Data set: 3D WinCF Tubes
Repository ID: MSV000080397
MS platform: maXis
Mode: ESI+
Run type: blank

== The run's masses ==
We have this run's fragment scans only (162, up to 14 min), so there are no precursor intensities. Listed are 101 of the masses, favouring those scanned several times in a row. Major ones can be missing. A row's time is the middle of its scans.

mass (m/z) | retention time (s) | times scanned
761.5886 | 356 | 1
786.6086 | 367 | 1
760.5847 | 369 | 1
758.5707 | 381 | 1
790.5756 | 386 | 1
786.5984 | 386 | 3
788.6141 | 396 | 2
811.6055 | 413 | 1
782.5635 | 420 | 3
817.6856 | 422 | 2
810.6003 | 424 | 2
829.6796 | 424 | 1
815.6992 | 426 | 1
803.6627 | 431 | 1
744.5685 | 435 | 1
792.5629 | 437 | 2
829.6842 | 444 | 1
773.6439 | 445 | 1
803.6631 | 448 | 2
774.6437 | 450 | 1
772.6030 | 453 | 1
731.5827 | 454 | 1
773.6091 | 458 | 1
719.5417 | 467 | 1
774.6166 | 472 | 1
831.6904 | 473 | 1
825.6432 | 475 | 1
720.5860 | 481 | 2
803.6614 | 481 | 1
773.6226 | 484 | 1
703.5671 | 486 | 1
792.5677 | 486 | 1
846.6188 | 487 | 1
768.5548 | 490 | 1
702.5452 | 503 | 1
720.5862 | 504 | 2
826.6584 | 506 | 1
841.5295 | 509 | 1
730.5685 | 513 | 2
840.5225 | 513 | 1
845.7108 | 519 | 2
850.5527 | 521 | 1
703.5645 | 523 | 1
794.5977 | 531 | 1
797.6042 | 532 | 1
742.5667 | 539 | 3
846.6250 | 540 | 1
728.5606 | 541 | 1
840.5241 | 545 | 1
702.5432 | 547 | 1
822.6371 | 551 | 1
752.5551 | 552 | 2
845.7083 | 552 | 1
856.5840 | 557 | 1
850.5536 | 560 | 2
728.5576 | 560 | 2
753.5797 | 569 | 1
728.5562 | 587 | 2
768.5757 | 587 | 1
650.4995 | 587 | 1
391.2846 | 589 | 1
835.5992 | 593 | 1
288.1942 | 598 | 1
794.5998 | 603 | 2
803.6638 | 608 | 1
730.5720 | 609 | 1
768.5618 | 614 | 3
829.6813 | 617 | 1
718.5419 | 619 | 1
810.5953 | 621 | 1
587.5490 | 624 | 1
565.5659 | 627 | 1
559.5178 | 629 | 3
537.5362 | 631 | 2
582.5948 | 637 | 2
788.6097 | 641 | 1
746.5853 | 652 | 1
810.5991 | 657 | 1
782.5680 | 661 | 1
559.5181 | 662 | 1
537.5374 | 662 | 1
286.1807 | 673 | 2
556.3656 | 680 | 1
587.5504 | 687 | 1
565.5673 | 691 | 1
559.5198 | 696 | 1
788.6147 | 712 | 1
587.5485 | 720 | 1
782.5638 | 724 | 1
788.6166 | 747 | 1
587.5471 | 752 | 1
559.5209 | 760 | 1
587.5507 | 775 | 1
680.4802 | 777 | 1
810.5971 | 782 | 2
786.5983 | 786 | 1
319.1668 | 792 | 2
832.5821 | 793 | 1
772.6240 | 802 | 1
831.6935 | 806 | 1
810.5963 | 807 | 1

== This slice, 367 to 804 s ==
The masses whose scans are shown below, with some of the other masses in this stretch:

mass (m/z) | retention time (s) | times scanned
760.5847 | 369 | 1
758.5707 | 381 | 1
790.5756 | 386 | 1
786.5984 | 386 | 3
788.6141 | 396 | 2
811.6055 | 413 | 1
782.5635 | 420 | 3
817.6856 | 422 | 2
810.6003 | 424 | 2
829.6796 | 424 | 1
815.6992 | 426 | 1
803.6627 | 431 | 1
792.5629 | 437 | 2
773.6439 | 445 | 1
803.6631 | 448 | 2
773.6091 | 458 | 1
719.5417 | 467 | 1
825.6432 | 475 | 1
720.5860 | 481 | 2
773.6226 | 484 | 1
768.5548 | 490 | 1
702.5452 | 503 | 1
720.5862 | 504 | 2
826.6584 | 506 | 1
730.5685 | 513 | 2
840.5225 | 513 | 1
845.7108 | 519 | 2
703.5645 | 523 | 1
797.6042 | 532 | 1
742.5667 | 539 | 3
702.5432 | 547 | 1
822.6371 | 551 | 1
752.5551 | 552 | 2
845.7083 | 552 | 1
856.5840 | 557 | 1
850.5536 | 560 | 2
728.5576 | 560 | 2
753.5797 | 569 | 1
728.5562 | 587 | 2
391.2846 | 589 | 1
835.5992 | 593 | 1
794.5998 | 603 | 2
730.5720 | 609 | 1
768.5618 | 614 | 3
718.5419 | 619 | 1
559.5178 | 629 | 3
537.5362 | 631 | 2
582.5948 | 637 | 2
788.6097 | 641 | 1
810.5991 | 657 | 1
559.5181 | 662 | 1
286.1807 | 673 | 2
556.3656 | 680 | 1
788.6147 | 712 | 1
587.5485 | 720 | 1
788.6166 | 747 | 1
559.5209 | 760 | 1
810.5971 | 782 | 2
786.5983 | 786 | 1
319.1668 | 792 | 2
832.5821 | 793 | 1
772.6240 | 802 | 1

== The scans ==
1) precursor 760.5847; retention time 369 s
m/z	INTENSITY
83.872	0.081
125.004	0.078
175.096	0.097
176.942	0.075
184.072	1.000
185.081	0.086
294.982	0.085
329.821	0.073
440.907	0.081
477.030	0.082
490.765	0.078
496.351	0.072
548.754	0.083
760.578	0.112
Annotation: PC 34:1, C42H82NO8P, [M+H]+; phosphatidylcholine by its class-specific fragments.
Peak formulas, by exact mass: 760.578 = C42H83NO8P+ precursor; 175.096 = C8H15O4+

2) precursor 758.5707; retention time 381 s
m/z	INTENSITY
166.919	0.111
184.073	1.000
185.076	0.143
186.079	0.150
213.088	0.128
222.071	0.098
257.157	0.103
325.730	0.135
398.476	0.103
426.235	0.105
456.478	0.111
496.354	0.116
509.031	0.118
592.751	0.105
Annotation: Fragments are those of a phosphatidylcholine. Mass fits PC 34:2, C42H80NO8P, as [M+H]+.
Peak formulas, by exact mass: 496.354 = C28H51NO4P+; 456.478 = C29H62NO2+; 213.088 = C7H18O5P+

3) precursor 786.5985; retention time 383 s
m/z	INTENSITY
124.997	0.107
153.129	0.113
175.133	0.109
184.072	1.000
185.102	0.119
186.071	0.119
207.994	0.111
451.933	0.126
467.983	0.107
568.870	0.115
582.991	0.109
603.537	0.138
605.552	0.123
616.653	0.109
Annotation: Fragments are those of a phosphatidylcholine. Mass fits PC 36:2, C44H84NO8P, as [M+H]+.
Peak formulas, by exact mass: 605.552 = C39H73O4+; 603.537 = C39H71O4+; 175.133 = C9H19O3+

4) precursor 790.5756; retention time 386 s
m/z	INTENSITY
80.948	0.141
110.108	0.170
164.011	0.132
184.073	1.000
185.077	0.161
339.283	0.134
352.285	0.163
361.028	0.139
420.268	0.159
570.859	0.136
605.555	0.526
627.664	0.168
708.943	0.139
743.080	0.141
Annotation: Lipid: PC O-38:7 (C46H80NO7P, [M+H]+).
Peak formulas, by exact mass: 352.285 = C21H38NO3+

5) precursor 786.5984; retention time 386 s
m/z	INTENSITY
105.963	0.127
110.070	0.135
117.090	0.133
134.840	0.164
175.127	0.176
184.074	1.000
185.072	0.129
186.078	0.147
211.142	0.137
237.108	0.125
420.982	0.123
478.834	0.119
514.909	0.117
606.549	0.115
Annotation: [M+H]+ of PC 36:2, C44H84NO8P (rule-based lipid annotation). Only the total of carbons and double bonds is known.
Peak formulas, by exact mass: 117.090 = C6H13O2+

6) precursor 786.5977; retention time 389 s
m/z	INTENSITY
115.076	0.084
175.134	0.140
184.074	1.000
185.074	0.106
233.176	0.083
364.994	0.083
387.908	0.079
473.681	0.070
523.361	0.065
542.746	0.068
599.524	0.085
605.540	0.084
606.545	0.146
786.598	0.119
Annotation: [M+H]+ of PC 36:2, C44H84NO8P (rule-based lipid annotation).
Peak formulas, by exact mass: 786.598 = C44H85NO8P+ precursor; 606.545 = C38H72NO4+; 233.176 = C12H25O4+; 115.076 = C6H11O2+

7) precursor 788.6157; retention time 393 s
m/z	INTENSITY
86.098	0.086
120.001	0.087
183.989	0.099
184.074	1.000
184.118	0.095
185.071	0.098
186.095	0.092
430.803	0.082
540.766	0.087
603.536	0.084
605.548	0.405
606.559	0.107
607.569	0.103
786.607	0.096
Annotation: Level 3: PC 36:1 | C44H86NO8P | [M+H]+.
Peak formulas, by exact mass: 607.569 = C39H75O4+; 605.548 = C39H73O4+; 603.536 = C39H71O4+

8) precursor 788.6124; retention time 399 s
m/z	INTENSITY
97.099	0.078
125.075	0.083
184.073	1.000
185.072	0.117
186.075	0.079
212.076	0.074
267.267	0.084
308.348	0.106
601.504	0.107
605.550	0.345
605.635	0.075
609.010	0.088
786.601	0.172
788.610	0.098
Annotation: Level 3: PC 36:1 | C44H86NO8P | [M+H]+.
Peak formulas, by exact mass: 788.610 = C44H87NO8P+ precursor; 605.550 = C39H73O4+; 267.267 = C18H35O+

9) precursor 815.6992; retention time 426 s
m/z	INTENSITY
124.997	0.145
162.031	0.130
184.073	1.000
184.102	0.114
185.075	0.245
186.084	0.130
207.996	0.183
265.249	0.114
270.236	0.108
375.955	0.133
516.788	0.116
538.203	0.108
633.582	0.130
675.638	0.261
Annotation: Level 3: SM 42:1;O2 | C47H95N2O6P | [M+H]+.
Peak formulas, by exact mass: 265.249 = C18H33O+; 162.031 = C5H9NO3P+; 124.997 = C4HN2O3+

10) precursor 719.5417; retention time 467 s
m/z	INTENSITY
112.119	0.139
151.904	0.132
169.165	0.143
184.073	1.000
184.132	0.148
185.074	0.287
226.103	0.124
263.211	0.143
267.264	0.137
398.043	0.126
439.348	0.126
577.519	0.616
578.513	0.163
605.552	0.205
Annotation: Tentative composition C39H77NO8P+. The selected precursor is its M+1 isotope peak.

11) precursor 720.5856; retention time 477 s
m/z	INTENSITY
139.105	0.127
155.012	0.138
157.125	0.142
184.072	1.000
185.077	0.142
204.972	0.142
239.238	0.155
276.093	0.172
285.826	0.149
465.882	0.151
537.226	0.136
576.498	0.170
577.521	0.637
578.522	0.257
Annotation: [M+H]+ of PC O-32:0, C40H82NO7P (rule-based lipid annotation).
Peak formulas, by exact mass: 577.521 = C37H69O4+

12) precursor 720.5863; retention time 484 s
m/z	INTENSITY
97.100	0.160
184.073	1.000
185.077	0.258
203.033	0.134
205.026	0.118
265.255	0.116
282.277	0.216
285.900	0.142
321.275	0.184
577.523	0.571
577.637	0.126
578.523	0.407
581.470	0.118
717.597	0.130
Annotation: Lipid: PC O-32:0 (C40H82NO7P, [M+H]+).
Peak formulas, by exact mass: 578.523 = C33H73NO4P+; 321.275 = C21H37O2+; 282.277 = C18H36NO+; 97.100 = C7H13+

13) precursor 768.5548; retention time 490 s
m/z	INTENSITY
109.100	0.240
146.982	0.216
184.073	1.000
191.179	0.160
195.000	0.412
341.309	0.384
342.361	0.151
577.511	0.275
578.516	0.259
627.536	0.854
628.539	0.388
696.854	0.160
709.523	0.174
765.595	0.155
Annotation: The ion is C43H79NO8P+. Confidence 0.97. Class: Glycerophospholipids.
Peak formulas, by exact mass: 627.536 = C41H71O4+; 191.179 = C14H23+; 109.100 = C8H13+

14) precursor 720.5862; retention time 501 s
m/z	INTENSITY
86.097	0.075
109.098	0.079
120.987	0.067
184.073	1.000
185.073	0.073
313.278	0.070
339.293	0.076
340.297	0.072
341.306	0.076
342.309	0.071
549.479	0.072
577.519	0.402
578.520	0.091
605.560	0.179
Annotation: ether phosphatidylcholine; PC O-32:0; C40H82NO7P; [M+H]+.
Peak formulas, by exact mass: 605.560 = C36H78O4P+; 577.519 = C37H69O4+; 340.297 = C24H38N+; 86.097 = C5H12N+

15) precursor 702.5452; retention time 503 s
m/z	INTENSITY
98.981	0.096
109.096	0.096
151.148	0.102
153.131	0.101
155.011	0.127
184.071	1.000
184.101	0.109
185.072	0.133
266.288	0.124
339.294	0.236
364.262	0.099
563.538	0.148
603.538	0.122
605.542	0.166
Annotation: Tentative composition C39H77NO7P+. Confidence 0.57. Class: Glycerophospholipids.
Peak formulas, by exact mass: 563.538 = C37H71O3+; 151.148 = C11H19+

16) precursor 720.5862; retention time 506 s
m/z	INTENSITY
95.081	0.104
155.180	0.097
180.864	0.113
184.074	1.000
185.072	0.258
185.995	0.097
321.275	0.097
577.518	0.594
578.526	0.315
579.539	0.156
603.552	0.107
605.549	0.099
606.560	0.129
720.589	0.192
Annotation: ether phosphatidylcholine; PC O-32:0; C40H82NO7P; [M+H]+.
Peak formulas, by exact mass: 720.589 = C40H83NO7P+ precursor; 606.560 = C35H77NO4P+; 605.549 = C39H73O4+; 578.526 = C33H73NO4P+; 577.518 = C37H69O4+; 155.180 = C11H23+

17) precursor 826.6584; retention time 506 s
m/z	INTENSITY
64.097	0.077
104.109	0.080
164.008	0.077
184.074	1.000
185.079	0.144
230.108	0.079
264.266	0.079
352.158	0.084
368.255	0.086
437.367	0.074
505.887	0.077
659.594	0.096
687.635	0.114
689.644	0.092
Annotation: Tentatively the lipid SM 42:4;O3 (C47H89N2O7P, [M+H]+). The selected precursor is its M+1 isotope peak. Confidence 0.54.

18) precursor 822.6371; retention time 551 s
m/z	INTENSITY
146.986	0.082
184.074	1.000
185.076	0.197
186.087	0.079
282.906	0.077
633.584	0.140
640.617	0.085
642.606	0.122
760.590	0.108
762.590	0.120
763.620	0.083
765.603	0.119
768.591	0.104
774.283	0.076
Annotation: C48H89NO7P+; most likely C48H88NO7P as [M+H]+. No structure assigned. Confidence 0.74. Class: Glycerophospholipids.
Peak formulas, by exact mass: 768.591 = C44H83NO7P+ (loss of C4H6); 633.584 = C41H77O4+; 186.087 = C5H17NO4P+

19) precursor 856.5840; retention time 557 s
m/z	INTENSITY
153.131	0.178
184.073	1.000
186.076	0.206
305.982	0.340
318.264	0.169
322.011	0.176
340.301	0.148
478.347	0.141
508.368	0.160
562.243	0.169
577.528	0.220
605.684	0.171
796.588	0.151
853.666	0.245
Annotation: Lipid: PC 42:9 (C50H82NO8P, [M+H]+).
Peak formulas, by exact mass: 340.301 = C24H38N+; 318.264 = C17H36NO4+

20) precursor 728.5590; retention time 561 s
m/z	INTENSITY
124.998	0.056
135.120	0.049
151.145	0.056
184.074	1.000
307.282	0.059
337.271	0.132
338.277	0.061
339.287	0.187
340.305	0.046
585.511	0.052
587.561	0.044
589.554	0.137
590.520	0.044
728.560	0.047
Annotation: Tentative composition C41H79NO7P+. Confidence 0.57. Class: Glycerophospholipids.
Peak formulas, by exact mass: 728.560 = C41H79NO7P+ precursor; 590.520 = C34H73NO4P+; 589.554 = C39H73O3+; 339.287 = C21H39O3+; 337.271 = C21H37O3+

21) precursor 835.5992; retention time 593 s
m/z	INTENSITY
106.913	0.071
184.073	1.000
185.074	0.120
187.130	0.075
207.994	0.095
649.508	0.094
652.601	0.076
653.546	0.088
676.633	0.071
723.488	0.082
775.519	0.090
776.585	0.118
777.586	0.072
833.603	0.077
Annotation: Tentative composition C47H84N2O8P+.
Peak formulas, by exact mass: 777.586 = C45H82N2O6P+ (loss of C2H2O2); 775.519 = C45H76O8P+ (loss of C2H8N2); 723.488 = C41H72O8P+; 652.601 = C44H78NO2+

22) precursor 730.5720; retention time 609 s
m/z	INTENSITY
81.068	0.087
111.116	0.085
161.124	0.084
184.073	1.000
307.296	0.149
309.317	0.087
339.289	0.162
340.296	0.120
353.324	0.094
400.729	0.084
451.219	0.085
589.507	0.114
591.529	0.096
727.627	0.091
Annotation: Tentative composition C41H81NO7P+. Confidence 0.74. Class: Glycerophospholipids.
Peak formulas, by exact mass: 339.289 = C21H39O3+; 307.296 = C21H39O+; 111.116 = C8H15+; 81.068 = C6H9+

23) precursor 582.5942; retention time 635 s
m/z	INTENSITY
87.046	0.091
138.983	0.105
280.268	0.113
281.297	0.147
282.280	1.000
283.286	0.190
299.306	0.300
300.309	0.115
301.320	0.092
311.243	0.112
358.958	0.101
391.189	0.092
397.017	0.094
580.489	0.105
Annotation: The ion is C36H76N3O2+. This ion alone may not settle the call. Confidence 0.98.
Peak formulas, by exact mass: 301.320 = C18H41N2O+; 299.306 = C18H39N2O+; 282.280 = C18H36NO+; 281.297 = C18H37N2+

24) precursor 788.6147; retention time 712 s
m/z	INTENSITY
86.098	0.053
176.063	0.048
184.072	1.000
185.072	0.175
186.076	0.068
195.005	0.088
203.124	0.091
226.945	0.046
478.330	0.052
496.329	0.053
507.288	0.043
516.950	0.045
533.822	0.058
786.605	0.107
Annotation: phosphatidylcholine; PC 36:1; C44H86NO8P; [M+H]+.
Peak formulas, by exact mass: 478.330 = C24H49NO6P+; 195.005 = C5H8O6P+

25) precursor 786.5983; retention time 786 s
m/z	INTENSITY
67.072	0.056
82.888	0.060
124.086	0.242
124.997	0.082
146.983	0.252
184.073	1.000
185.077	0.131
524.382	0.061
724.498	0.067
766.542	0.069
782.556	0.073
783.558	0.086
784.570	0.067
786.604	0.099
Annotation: The ion is C44H85NO8P+. Confidence 0.96. Class: Glycerophospholipids.
Peak formulas, by exact mass: 786.604 = C44H85NO8P+ precursor; 524.382 = C30H55NO4P+; 146.983 = C4H4O4P+

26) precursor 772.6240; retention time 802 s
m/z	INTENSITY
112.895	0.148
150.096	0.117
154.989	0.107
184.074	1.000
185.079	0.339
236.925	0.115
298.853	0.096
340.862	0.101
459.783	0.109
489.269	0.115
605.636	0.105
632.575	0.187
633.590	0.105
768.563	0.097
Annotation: Lipid: PC O-36:2 (C44H86NO7P, [M+H]+).
Peak formulas, by exact mass: 633.590 = C38H82O4P+; 154.989 = C6H4O3P+

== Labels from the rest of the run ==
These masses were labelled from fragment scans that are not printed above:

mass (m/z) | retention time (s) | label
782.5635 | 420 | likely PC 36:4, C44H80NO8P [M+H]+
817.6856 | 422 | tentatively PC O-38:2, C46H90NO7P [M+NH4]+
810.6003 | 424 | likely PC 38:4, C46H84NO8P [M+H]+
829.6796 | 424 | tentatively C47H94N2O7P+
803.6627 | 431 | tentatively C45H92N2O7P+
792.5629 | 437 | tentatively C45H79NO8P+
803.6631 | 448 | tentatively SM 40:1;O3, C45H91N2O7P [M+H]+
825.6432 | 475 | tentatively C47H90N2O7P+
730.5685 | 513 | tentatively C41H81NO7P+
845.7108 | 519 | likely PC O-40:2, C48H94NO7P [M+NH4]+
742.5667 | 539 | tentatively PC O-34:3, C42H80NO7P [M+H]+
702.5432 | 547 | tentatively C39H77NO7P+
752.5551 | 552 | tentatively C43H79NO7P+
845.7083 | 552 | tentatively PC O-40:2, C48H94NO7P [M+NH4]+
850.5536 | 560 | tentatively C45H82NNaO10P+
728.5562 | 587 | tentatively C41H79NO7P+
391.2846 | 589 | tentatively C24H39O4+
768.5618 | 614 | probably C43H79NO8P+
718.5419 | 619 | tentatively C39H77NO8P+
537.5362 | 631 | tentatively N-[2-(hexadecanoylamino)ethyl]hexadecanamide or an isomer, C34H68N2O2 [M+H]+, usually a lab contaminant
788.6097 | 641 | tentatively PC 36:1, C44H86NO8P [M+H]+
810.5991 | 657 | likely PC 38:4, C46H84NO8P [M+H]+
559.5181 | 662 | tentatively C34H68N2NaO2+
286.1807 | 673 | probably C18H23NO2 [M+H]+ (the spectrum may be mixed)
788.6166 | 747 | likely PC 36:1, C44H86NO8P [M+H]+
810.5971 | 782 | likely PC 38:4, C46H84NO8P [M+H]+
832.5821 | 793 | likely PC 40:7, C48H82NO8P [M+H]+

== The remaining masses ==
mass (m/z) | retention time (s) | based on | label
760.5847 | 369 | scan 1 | PC 34:1, C42H82NO8P [M+H]+
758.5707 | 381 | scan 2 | PC 34:2, C42H80NO8P [M+H]+
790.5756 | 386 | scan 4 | PC O-38:7, C46H80NO7P [M+H]+
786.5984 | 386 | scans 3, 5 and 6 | PC 36:2, C44H84NO8P [M+H]+
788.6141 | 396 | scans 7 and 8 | PC 36:1, C44H86NO8P [M+H]+
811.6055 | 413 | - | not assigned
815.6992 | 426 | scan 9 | SM 42:1;O2, C47H95N2O6P [M+H]+
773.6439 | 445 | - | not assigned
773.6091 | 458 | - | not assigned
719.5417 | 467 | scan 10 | perhaps an isotope peak of C39H77NO8P+
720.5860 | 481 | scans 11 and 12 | PC O-32:0, C40H82NO7P [M+H]+
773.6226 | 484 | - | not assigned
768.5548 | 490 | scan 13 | C43H79NO8P+
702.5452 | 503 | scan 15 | tentatively C39H77NO7P+
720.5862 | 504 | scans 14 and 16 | PC O-32:0, C40H82NO7P [M+H]+
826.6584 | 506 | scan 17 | perhaps an isotope peak of C47H90N2O7P+
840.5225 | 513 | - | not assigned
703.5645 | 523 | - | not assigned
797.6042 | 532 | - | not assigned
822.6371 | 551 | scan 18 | probably C48H88NO7P [M+H]+
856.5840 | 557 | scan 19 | PC 42:9, C50H82NO8P [M+H]+
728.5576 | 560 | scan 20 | tentatively C41H79NO7P+
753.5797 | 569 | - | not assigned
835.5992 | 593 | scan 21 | tentatively C47H84N2O8P+
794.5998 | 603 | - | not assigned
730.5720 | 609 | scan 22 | tentatively C41H81NO7P+
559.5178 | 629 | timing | probably [M+Na]+ of the molecule that gives 537.5362 (tentatively N-[2-(hexadecanoylamino)ethyl]hexadecanamide or an isomer), usually a lab contaminant
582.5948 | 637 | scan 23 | probably C36H76N3O2+
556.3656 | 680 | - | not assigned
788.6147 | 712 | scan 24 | PC 36:1, C44H86NO8P [M+H]+
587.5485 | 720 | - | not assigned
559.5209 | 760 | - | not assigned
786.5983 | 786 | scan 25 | C44H85NO8P+
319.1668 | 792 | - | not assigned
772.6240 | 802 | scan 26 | PC O-36:2, C44H86NO7P [M+H]+

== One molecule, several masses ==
- At 631 s, 2 masses probably come from one molecule, tentatively N-[2-(hexadecanoylamino)ethyl]hexadecanamide or an isomer (C34H68N2O2), usually a lab contaminant: 537.5362 [M+H]+ and 559.5178 [M+Na]+.